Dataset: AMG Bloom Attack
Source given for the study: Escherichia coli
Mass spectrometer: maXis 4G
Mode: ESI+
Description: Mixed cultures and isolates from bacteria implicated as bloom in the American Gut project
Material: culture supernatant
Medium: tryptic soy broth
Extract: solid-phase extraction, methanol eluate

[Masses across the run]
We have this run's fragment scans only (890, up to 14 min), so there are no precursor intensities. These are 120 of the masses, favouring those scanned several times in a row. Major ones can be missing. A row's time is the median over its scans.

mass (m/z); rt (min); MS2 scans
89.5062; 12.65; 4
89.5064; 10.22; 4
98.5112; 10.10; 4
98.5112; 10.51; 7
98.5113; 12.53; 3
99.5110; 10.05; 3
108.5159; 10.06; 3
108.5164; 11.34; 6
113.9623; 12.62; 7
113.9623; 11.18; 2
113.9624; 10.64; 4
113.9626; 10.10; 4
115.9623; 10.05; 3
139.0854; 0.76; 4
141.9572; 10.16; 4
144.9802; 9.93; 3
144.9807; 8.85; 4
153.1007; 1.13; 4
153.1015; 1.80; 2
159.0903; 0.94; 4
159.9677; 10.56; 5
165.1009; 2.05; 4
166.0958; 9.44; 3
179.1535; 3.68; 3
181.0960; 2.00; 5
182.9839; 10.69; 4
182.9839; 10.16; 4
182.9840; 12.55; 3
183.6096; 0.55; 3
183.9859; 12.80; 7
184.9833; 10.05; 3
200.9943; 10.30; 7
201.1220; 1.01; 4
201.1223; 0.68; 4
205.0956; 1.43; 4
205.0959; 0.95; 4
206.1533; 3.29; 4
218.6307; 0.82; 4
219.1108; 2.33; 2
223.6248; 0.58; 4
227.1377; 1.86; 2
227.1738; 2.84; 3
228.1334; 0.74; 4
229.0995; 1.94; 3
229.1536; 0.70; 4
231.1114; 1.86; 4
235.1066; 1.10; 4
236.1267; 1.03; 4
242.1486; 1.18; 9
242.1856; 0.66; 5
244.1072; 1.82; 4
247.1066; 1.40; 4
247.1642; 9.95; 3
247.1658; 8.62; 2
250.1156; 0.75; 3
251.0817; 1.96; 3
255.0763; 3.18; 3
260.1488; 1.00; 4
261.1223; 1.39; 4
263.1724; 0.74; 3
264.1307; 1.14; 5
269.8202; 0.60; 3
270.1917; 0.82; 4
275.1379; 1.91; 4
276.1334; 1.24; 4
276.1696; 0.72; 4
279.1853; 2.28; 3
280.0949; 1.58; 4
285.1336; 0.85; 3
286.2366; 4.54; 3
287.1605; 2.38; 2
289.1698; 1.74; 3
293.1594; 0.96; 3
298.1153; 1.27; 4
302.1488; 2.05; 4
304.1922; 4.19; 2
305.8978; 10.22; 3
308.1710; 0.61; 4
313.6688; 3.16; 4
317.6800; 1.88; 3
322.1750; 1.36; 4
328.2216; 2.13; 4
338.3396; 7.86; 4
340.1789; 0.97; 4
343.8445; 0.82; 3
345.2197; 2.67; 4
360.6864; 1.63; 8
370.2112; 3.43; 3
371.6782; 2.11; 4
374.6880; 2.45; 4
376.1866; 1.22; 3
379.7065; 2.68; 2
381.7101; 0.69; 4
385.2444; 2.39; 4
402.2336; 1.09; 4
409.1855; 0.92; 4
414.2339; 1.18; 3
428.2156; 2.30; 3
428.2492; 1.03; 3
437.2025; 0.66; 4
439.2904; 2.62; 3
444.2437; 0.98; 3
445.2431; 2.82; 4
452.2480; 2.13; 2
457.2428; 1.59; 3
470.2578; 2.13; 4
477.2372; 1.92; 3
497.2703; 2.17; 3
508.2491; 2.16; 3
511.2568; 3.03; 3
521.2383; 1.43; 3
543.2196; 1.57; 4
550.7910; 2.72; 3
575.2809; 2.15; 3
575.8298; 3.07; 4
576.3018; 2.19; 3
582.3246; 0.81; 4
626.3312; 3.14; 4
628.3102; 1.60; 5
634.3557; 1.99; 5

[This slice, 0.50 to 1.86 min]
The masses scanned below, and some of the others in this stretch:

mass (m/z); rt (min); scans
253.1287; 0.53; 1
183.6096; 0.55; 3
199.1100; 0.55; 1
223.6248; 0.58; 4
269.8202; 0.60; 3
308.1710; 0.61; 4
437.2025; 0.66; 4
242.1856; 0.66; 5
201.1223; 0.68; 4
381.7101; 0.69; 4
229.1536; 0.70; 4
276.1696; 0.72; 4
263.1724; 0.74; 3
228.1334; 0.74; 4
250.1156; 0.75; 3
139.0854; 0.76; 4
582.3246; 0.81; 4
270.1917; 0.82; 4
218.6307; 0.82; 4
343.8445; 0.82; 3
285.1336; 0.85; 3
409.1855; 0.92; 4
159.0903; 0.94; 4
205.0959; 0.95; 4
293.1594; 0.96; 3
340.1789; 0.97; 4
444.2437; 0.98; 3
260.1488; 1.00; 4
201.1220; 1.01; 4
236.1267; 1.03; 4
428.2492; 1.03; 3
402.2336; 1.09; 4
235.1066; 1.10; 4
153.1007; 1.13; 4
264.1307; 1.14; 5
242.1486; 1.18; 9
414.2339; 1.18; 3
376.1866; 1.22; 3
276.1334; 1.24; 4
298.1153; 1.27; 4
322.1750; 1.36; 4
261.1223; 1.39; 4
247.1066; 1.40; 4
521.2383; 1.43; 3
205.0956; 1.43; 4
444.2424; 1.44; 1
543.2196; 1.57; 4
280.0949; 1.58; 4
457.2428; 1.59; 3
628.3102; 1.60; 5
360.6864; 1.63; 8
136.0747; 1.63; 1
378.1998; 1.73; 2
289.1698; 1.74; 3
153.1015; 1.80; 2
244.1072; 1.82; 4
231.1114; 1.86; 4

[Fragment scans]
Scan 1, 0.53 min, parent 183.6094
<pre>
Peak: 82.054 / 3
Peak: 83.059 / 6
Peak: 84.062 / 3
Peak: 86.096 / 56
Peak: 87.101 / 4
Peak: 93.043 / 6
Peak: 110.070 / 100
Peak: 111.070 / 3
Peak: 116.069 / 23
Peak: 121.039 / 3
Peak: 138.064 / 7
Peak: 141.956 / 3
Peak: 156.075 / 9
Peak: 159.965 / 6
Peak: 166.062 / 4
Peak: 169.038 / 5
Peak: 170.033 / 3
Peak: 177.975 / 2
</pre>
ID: Unknown.

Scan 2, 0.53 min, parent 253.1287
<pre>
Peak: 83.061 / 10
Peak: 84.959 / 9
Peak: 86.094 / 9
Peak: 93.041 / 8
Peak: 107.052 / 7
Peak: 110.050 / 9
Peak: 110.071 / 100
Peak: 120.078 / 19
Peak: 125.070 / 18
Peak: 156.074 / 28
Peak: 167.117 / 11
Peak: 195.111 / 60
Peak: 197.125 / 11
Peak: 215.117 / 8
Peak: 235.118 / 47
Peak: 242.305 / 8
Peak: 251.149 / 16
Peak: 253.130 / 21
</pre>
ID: Precursor loses H2O to 235.118. Assigned ions: 235.118 C11H15N4O2+, 195.111 C10H15N2O2+, 167.117 C9H15N2O+, 125.070 C6H9N2O+, 110.071 C5H8N3+, 83.061 C4H7N2+. C11H17N4O3+; most likely C11H16N4O3 as [M+H]+. No structure assigned.
Candidates for C11H16N4O3 [M+H]+, with the chance of each:
- Histidylproline, NC(Cc1c[nH]cn1)C(=O)N1CCCC1C(=O)O (0.21)
- Pro-His, O=C(O)C(Cc1cnc[nH]1)NC(=O)C1CCCN1 (0.10)
- O=C(CCN1CC1)NC(Cc1cnc[nH]1)C(=O)O (in silico) (0.03)
- none of these (0.66)

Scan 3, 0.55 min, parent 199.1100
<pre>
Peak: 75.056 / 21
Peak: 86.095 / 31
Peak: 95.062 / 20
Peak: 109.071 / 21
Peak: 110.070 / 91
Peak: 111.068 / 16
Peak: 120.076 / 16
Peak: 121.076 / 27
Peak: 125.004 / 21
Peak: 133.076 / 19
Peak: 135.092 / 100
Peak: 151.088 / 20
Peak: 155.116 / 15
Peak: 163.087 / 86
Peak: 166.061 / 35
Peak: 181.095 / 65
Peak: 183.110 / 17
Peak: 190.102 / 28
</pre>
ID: C9H15N2O3+; most likely C9H14N2O3 as [M+H]+. No structure assigned. This scan alone may not settle the call.
Candidates for C9H14N2O3 [M+H]+, with the chance of each:
- 2-Methyl-3-(2',3',4'-trihydroxybutyl)pyrazine, Cc1nccnc1CC(O)C(O)CO (0.21)
- 4-(6-methylpyrazin-2-yl)butane-1,2,3-triol, Cc1cncc(CC(O)C(O)CO)n1 (0.18)
- none of these (0.61)

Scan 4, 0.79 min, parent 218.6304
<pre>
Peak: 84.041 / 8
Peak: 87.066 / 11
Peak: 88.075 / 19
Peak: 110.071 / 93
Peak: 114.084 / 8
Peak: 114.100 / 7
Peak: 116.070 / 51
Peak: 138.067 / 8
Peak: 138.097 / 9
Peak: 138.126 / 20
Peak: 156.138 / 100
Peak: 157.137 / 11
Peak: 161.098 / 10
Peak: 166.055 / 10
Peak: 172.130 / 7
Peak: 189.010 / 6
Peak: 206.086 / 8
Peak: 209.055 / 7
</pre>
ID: Unknown.

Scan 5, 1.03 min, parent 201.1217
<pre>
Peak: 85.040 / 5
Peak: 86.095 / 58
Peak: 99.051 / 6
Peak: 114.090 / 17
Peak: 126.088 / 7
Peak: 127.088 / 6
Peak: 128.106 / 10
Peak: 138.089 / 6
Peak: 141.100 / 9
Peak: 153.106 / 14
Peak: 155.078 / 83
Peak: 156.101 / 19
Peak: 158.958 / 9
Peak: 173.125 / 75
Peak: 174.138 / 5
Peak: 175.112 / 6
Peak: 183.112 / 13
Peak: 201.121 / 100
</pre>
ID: Precursor loses H2O to 183.112, CO to 173.125, CH3NO to 156.101, C2H6O to 155.078. Ion formula C9H17N2O3+; adduct and structure open. This scan alone may not settle the call.

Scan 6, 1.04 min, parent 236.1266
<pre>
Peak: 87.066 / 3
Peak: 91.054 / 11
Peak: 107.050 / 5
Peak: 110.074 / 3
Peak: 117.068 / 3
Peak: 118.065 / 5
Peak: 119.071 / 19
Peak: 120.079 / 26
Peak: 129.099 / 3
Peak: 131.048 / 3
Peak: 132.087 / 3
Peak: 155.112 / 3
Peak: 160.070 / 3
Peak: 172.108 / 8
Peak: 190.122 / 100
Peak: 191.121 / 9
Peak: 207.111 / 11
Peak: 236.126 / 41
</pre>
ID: Assigned product ions: 190.122 C12H16NO+, 120.079 C8H10N+, 119.071 C5H11O3+, 91.054 C7H7+. C13H18NO3+; most likely C13H17NO3 as [M+H]+. No structure assigned.
Candidates for C13H17NO3 [M+H]+, with the chance of each:
- CC(=O)C(C)NC(Cc1ccccc1)C(=O)O (in silico) (0.19)
- none of these (0.81)

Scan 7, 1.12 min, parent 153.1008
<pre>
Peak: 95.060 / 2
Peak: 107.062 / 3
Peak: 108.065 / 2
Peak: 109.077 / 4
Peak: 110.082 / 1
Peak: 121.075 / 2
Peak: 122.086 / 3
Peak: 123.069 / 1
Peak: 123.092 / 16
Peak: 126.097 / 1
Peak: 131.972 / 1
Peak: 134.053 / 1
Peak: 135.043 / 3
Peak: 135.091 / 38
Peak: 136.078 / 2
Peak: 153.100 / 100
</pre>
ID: Fragments: 135.091 C8H11N2+, 123.092 C7H11N2+, 121.075 C7H9N2+, 109.077 C6H9N2+, 95.060 C5H7N2+. C8H13N2O+; most likely C8H12N2O as [M+H]+. No structure assigned.

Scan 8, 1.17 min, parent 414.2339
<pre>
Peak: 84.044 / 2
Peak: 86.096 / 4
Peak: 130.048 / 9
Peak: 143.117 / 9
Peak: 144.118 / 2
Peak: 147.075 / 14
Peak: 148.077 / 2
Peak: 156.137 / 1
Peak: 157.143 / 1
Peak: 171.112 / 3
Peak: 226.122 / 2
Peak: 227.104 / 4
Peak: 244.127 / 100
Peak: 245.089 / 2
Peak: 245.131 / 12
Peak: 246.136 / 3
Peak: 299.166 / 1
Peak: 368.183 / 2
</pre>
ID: Peaks explained: 244.127 C10H18N3O4+, 227.104 C10H15N2O4+, 143.117 C7H15N2O+, 86.096 C5H12N+. C18H32N5O6+; most likely C18H31N5O6 as [M+H]+. No structure assigned.
Candidates for C18H31N5O6 [M+H]+, with the chance of each:
- CCC(C)C(NC(=O)CN)C(=O)N1CCCC1C(=O)NC(CCC(N)=O)C(=O)O (in silico) (0.11)
- CC(C)CC(NC(=O)CN)C(=O)N1CCCC1C(=O)NC(CCC(N)=O)C(=O)O (in silico) (0.05)
- none of these (0.84)

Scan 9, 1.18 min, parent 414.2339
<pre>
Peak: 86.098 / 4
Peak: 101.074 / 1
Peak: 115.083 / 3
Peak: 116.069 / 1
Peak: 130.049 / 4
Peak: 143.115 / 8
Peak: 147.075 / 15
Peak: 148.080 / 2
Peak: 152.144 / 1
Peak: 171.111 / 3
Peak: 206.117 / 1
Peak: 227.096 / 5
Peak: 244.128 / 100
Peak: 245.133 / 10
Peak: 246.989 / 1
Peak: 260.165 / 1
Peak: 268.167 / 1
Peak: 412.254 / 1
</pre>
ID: C18H32N5O6+; most likely C18H31N5O6 as [M+H]+. No structure assigned.
Candidates for C18H31N5O6 [M+H]+, with the chance of each:
- CCC(C)C(NC(=O)CN)C(=O)N1CCCC1C(=O)NC(CCC(N)=O)C(=O)O (in silico) (0.11)
- CC(C)CC(NC(=O)CN)C(=O)N1CCCC1C(=O)NC(CCC(N)=O)C(=O)O (in silico) (0.05)
- none of these (0.84)

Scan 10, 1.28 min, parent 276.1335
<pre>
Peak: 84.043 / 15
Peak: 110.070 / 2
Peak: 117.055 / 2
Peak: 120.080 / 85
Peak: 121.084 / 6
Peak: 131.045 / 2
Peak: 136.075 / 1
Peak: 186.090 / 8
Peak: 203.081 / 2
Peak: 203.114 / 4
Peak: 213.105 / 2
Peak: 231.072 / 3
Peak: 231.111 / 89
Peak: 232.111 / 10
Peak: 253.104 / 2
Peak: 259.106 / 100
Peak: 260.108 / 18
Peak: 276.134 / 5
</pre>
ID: Assigned product ions: 259.106 C14H15N2O3+, 231.111 C13H15N2O2+. Ion formula C14H18N3O3+; adduct and structure open.

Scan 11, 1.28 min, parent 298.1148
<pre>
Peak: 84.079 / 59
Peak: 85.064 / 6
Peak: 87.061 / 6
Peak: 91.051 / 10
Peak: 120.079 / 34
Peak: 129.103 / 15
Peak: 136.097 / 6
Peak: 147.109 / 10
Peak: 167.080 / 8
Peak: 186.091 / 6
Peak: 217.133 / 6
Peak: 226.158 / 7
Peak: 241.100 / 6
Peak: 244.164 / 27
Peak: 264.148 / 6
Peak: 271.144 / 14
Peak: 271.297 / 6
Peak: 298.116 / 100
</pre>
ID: Ion formula C14H17N3NaO3+; adduct and structure open. Another ion of the same compound would help confirm this.

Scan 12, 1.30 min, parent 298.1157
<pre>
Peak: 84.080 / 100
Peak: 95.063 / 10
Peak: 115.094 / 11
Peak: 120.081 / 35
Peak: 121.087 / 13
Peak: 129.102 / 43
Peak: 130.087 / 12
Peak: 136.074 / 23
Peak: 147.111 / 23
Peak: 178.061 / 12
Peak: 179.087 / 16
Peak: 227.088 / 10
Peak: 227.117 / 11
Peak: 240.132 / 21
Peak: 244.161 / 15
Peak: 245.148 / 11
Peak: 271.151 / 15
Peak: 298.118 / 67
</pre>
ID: Ion formula C14H17N3NaO3+; adduct and structure open. Another ion of the same compound would help confirm this.

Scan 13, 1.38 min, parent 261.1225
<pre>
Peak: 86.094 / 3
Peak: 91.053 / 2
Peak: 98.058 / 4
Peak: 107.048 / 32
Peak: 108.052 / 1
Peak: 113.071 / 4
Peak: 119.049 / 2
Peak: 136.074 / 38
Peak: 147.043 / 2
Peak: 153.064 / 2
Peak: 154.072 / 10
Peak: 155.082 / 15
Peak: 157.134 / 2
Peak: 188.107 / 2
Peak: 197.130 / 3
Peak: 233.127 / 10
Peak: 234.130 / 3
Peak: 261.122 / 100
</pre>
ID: Peaks explained: 155.082 C7H11N2O2+, 136.074 C8H10NO+, 107.048 C7H7O+. Formula C14H16N2O3, ion [M+H]+. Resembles cyclo(tyrosyl-prolyl) (O=C1C(Cc2ccc(O)cc2)N=C(O)C2CCCN12) but not peak for peak; possibly an isomer.

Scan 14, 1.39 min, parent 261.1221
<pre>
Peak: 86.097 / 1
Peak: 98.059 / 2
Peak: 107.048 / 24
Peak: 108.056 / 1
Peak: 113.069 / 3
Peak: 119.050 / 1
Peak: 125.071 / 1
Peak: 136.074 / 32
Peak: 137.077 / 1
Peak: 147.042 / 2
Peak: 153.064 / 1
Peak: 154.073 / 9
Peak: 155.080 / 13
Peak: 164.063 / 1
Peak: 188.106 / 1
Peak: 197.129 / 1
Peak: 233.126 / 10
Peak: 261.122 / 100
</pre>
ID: Assigned ions: 155.080 C7H11N2O2+, 136.074 C8H10NO+, 107.048 C7H7O+. Tentative: cyclo(tyrosyl-prolyl) (C14H16N2O3, [M+H]+), O=C1C(Cc2ccc(O)cc2)N=C(O)C2CCCN12, or a close isomer.

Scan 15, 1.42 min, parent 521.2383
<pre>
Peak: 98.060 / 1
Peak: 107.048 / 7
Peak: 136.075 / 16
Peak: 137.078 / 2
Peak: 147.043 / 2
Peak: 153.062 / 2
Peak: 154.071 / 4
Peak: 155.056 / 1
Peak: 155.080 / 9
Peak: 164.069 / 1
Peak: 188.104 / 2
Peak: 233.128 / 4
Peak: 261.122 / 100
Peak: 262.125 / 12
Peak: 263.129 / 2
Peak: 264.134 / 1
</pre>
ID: Comes out with scan 13, and together they fit one molecule, C14H16N2O3, as [M+H]+ there and [2M+H]+ here. The ion is then C28H33N4O6+.

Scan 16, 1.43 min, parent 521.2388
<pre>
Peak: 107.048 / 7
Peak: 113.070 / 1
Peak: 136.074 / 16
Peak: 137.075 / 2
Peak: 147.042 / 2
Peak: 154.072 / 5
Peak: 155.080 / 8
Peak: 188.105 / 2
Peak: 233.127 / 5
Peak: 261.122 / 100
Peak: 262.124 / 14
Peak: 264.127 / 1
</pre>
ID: Comes out with scan 13, and together they fit one molecule, C14H16N2O3, as [M+H]+ there and [2M+H]+ here. That would make the ion C28H33N4O6+.

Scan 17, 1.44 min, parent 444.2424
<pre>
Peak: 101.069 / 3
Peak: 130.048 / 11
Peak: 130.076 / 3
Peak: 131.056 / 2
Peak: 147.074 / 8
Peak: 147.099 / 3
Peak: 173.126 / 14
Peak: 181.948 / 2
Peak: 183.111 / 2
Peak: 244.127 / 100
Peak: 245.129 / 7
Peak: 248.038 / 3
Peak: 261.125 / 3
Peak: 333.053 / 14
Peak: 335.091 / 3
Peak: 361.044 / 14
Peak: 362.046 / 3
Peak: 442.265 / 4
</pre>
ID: C19H34N5O7+; most likely C19H33N5O7 as [M+H]+. No structure assigned. This scan alone may not settle the call.

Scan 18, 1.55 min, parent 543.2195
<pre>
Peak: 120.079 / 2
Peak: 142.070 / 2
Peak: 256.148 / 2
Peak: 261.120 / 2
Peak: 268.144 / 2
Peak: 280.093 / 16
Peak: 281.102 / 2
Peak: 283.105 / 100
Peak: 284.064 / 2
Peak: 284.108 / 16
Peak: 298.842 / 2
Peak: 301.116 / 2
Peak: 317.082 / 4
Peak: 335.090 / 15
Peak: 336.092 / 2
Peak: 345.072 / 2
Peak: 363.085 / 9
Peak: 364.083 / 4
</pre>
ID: Ion formula C28H32N4NaO6+; adduct and structure open.

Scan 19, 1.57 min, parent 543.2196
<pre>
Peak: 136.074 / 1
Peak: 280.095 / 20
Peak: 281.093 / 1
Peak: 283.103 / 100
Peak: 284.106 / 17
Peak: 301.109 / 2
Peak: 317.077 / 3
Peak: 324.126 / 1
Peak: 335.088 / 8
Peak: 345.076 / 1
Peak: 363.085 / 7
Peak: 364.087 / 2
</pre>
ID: Ion formula C28H32N4NaO6+; adduct and structure open.

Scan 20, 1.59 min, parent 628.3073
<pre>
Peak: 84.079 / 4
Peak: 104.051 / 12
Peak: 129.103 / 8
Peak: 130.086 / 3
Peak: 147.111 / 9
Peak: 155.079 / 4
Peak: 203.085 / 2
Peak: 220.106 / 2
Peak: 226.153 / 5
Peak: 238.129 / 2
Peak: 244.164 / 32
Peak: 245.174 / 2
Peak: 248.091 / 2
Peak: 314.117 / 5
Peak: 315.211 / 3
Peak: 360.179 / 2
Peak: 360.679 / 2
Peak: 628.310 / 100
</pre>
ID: C27H46N7O8S+; most likely C27H45N7O8S as [M+H]+. No structure assigned. This scan alone may not settle the call.
Candidates for C27H45N7O8S [M+H]+, with the chance of each:
- CSCCC(NC(=O)C(C)NC(=O)C1CCC(=O)N1)C(=O)NC(C)C(=O)N1CCCC1C(=O)NC(CCCCN)C(=O)O (in silico) (0.18)
- none of these (0.82)

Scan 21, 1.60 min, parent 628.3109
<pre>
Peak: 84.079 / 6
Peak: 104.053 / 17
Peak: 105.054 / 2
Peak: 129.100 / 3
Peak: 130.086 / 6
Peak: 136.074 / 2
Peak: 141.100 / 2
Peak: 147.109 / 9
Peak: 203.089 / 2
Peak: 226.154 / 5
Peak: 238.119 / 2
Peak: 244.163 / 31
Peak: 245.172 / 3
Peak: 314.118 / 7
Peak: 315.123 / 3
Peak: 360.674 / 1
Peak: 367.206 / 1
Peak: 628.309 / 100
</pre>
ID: Fragments: 226.154 C11H20N3O2+, 130.086 C6H12NO2+, 104.053 C4H10NS+, 84.079 C5H10N+. C27H46N7O8S+; most likely C27H45N7O8S as [M+H]+. No structure assigned.
Candidates for C27H45N7O8S [M+H]+, with the chance of each:
- CSCCC(NC(=O)C(C)NC(=O)C1CCC(=O)N1)C(=O)NC(C)C(=O)N1CCCC1C(=O)NC(CCCCN)C(=O)O (in silico) (0.20)
- none of these (0.80)

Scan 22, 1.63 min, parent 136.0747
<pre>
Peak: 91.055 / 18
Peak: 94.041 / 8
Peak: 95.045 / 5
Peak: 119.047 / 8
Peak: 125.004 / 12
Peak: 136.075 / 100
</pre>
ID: Ion formula C8H10NO+; adduct and structure open.

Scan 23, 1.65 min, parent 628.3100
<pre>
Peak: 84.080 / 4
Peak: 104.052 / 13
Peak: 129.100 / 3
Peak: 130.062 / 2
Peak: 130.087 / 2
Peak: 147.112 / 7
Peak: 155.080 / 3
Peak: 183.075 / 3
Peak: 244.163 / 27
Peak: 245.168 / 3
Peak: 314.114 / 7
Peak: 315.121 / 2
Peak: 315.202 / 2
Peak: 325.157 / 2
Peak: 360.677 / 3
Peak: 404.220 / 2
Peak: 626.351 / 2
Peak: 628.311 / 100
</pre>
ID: Fragments: 315.202 C14H27N4O4+, 147.112 C6H15N2O2+, 130.087 C6H12NO2+, 130.062 C4H8N3O2+, 104.052 C4H10NS+, 84.080 C5H10N+. C27H46N7O8S+; most likely C27H45N7O8S as [M+H]+. No structure assigned.
Candidates for C27H45N7O8S [M+H]+, with the chance of each:
- CSCCC(NC(=O)C(C)NC(=O)C1CCC(=O)N1)C(=O)NC(C)C(=O)N1CCCC1C(=O)NC(CCCCN)C(=O)O (in silico) (0.20)
- none of these (0.80)

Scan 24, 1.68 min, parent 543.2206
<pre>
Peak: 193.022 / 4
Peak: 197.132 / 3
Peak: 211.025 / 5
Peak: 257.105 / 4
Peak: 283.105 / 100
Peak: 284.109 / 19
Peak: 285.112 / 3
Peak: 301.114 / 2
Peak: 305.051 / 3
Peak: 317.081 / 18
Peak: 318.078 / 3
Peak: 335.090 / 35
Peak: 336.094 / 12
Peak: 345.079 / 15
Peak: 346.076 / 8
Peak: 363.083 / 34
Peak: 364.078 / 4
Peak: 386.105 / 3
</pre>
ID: Ion formula C28H32N4NaO6+; adduct and structure open.

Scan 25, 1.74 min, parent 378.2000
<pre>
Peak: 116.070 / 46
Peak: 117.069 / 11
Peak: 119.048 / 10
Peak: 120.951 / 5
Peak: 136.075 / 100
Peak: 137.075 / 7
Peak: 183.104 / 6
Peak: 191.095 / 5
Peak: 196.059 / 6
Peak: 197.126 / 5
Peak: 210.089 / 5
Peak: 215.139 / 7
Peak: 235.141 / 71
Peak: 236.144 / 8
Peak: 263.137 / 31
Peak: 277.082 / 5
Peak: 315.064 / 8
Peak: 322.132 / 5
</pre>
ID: Fragments: 263.137 C14H19N2O3+, 136.075 C8H10NO+, 117.069 C9H9+, 116.070 C5H10NO2+. C19H28N3O5+; most likely C19H27N3O5 as [M+H]+. No structure assigned.
Candidates for C19H27N3O5 [M+H]+, with the chance of each:
- Tyr-Val-Pro, CC(C)C(NC(=O)C(N)Cc1ccc(O)cc1)C(=O)N1CCCC1C(=O)O (0.14)
- Val-Tyr-Pro, CC(C)C(N)C(=O)NC(Cc1ccc(O)cc1)C(=O)N1CCCC1C(=O)O (0.07)
- none of these (0.79)

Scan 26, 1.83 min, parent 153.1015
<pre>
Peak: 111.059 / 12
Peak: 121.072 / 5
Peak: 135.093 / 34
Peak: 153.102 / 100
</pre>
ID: C8H13N2O+; most likely C8H12N2O as [M+H]+. No structure assigned.
Candidates for C8H12N2O [M+H]+, with the chance of each:
- 2-ethyl-1,4,5,6-tetrahydrocyclopenta[d]imidazol-4-ol, CCc1nc2c([nH]1)CCC2O (0.15)
- 5,6,7,8-tetrahydro-4H-pyrazolo[1,5-a]azepin-4-ol, OC1CCCCn2nccc21 (0.07)
- (2,5-dimethyl-6-methylidene-1H-pyrazin-3-yl)methanol, C=C1NC(C)=C(CO)N=C1C (0.05)
- none of these (0.73)

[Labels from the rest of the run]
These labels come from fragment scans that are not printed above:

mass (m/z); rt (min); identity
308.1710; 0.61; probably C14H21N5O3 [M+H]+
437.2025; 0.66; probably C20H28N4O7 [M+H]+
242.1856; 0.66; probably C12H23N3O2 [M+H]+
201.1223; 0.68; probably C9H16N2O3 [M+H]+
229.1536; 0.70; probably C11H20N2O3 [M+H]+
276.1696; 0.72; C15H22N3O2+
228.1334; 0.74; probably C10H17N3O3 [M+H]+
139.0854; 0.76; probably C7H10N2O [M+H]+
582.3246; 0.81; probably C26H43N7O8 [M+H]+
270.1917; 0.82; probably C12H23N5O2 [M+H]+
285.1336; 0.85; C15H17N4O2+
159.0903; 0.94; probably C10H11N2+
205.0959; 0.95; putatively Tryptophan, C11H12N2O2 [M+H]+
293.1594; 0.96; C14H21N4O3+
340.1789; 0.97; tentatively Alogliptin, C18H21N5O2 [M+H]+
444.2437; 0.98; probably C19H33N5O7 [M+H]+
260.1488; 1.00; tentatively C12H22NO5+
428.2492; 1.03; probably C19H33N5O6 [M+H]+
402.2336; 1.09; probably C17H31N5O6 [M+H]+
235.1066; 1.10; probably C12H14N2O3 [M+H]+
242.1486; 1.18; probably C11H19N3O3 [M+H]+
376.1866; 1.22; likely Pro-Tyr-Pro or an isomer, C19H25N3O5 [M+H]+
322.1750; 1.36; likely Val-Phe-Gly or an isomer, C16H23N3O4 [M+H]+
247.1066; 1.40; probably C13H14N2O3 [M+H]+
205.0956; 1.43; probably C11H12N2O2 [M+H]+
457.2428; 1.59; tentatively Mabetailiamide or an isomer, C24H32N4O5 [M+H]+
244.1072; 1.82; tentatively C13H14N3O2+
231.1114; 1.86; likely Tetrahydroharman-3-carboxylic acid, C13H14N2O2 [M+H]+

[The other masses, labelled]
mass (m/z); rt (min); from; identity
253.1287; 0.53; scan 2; probably C11H16N4O3 [M+H]+
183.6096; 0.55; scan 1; unknown
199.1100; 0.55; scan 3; probably C9H14N2O3 [M+H]+
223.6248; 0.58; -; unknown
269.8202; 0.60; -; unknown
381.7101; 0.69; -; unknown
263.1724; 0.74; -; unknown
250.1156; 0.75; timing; probably [M+Na]+ of the molecule that gives 228.1334 (C10H17N3O3)
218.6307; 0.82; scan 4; unknown
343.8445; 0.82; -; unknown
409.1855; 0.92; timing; probably [2M+H]+ of the molecule that gives 205.0959 (putatively Tryptophan)
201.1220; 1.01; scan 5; probably C9H17N2O3+
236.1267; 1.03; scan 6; probably C13H17NO3 [M+H]+
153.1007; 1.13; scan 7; probably C8H12N2O [M+H]+
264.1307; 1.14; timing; probably [M+Na]+ of the molecule that gives 242.1486 (C11H19N3O3)
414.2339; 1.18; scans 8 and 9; probably C18H31N5O6 [M+H]+
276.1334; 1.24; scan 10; C14H18N3O3+
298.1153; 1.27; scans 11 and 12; probably C14H17N3NaO3+
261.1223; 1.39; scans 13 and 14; tentatively cyclo(tyrosyl-prolyl) or an isomer, C14H16N2O3 [M+H]+
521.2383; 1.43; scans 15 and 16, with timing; probably [2M+H]+ of the molecule that gives 261.1223 (tentatively cyclo(tyrosyl-prolyl) or an isomer)
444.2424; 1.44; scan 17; probably C19H33N5O7 [M+H]+
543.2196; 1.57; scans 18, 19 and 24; C28H32N4NaO6+
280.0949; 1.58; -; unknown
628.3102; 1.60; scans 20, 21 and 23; probably C27H45N7O8S [M+H]+
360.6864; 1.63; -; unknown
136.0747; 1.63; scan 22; C8H10NO+
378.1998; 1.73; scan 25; probably C19H27N3O5 [M+H]+
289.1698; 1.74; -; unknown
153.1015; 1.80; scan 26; probably C8H12N2O [M+H]+

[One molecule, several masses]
- At 0.74 min, 2 masses probably come from one molecule, C10H17N3O3: 228.1334 [M+H]+ and 250.1156 [M+Na]+.
- At 0.95 min, 2 masses probably come from one molecule, putatively Tryptophan (C11H12N2O2): 205.0959 [M+H]+ and 409.1855 [2M+H]+.
- At 1.18 min, 2 masses probably come from one molecule, C11H19N3O3: 242.1486 [M+H]+ and 264.1307 [M+Na]+.
- At 1.39 min, 2 masses probably come from one molecule, tentatively cyclo(tyrosyl-prolyl) or an isomer (C14H16N2O3): 261.1223 [M+H]+ and 521.2383 [2M+H]+.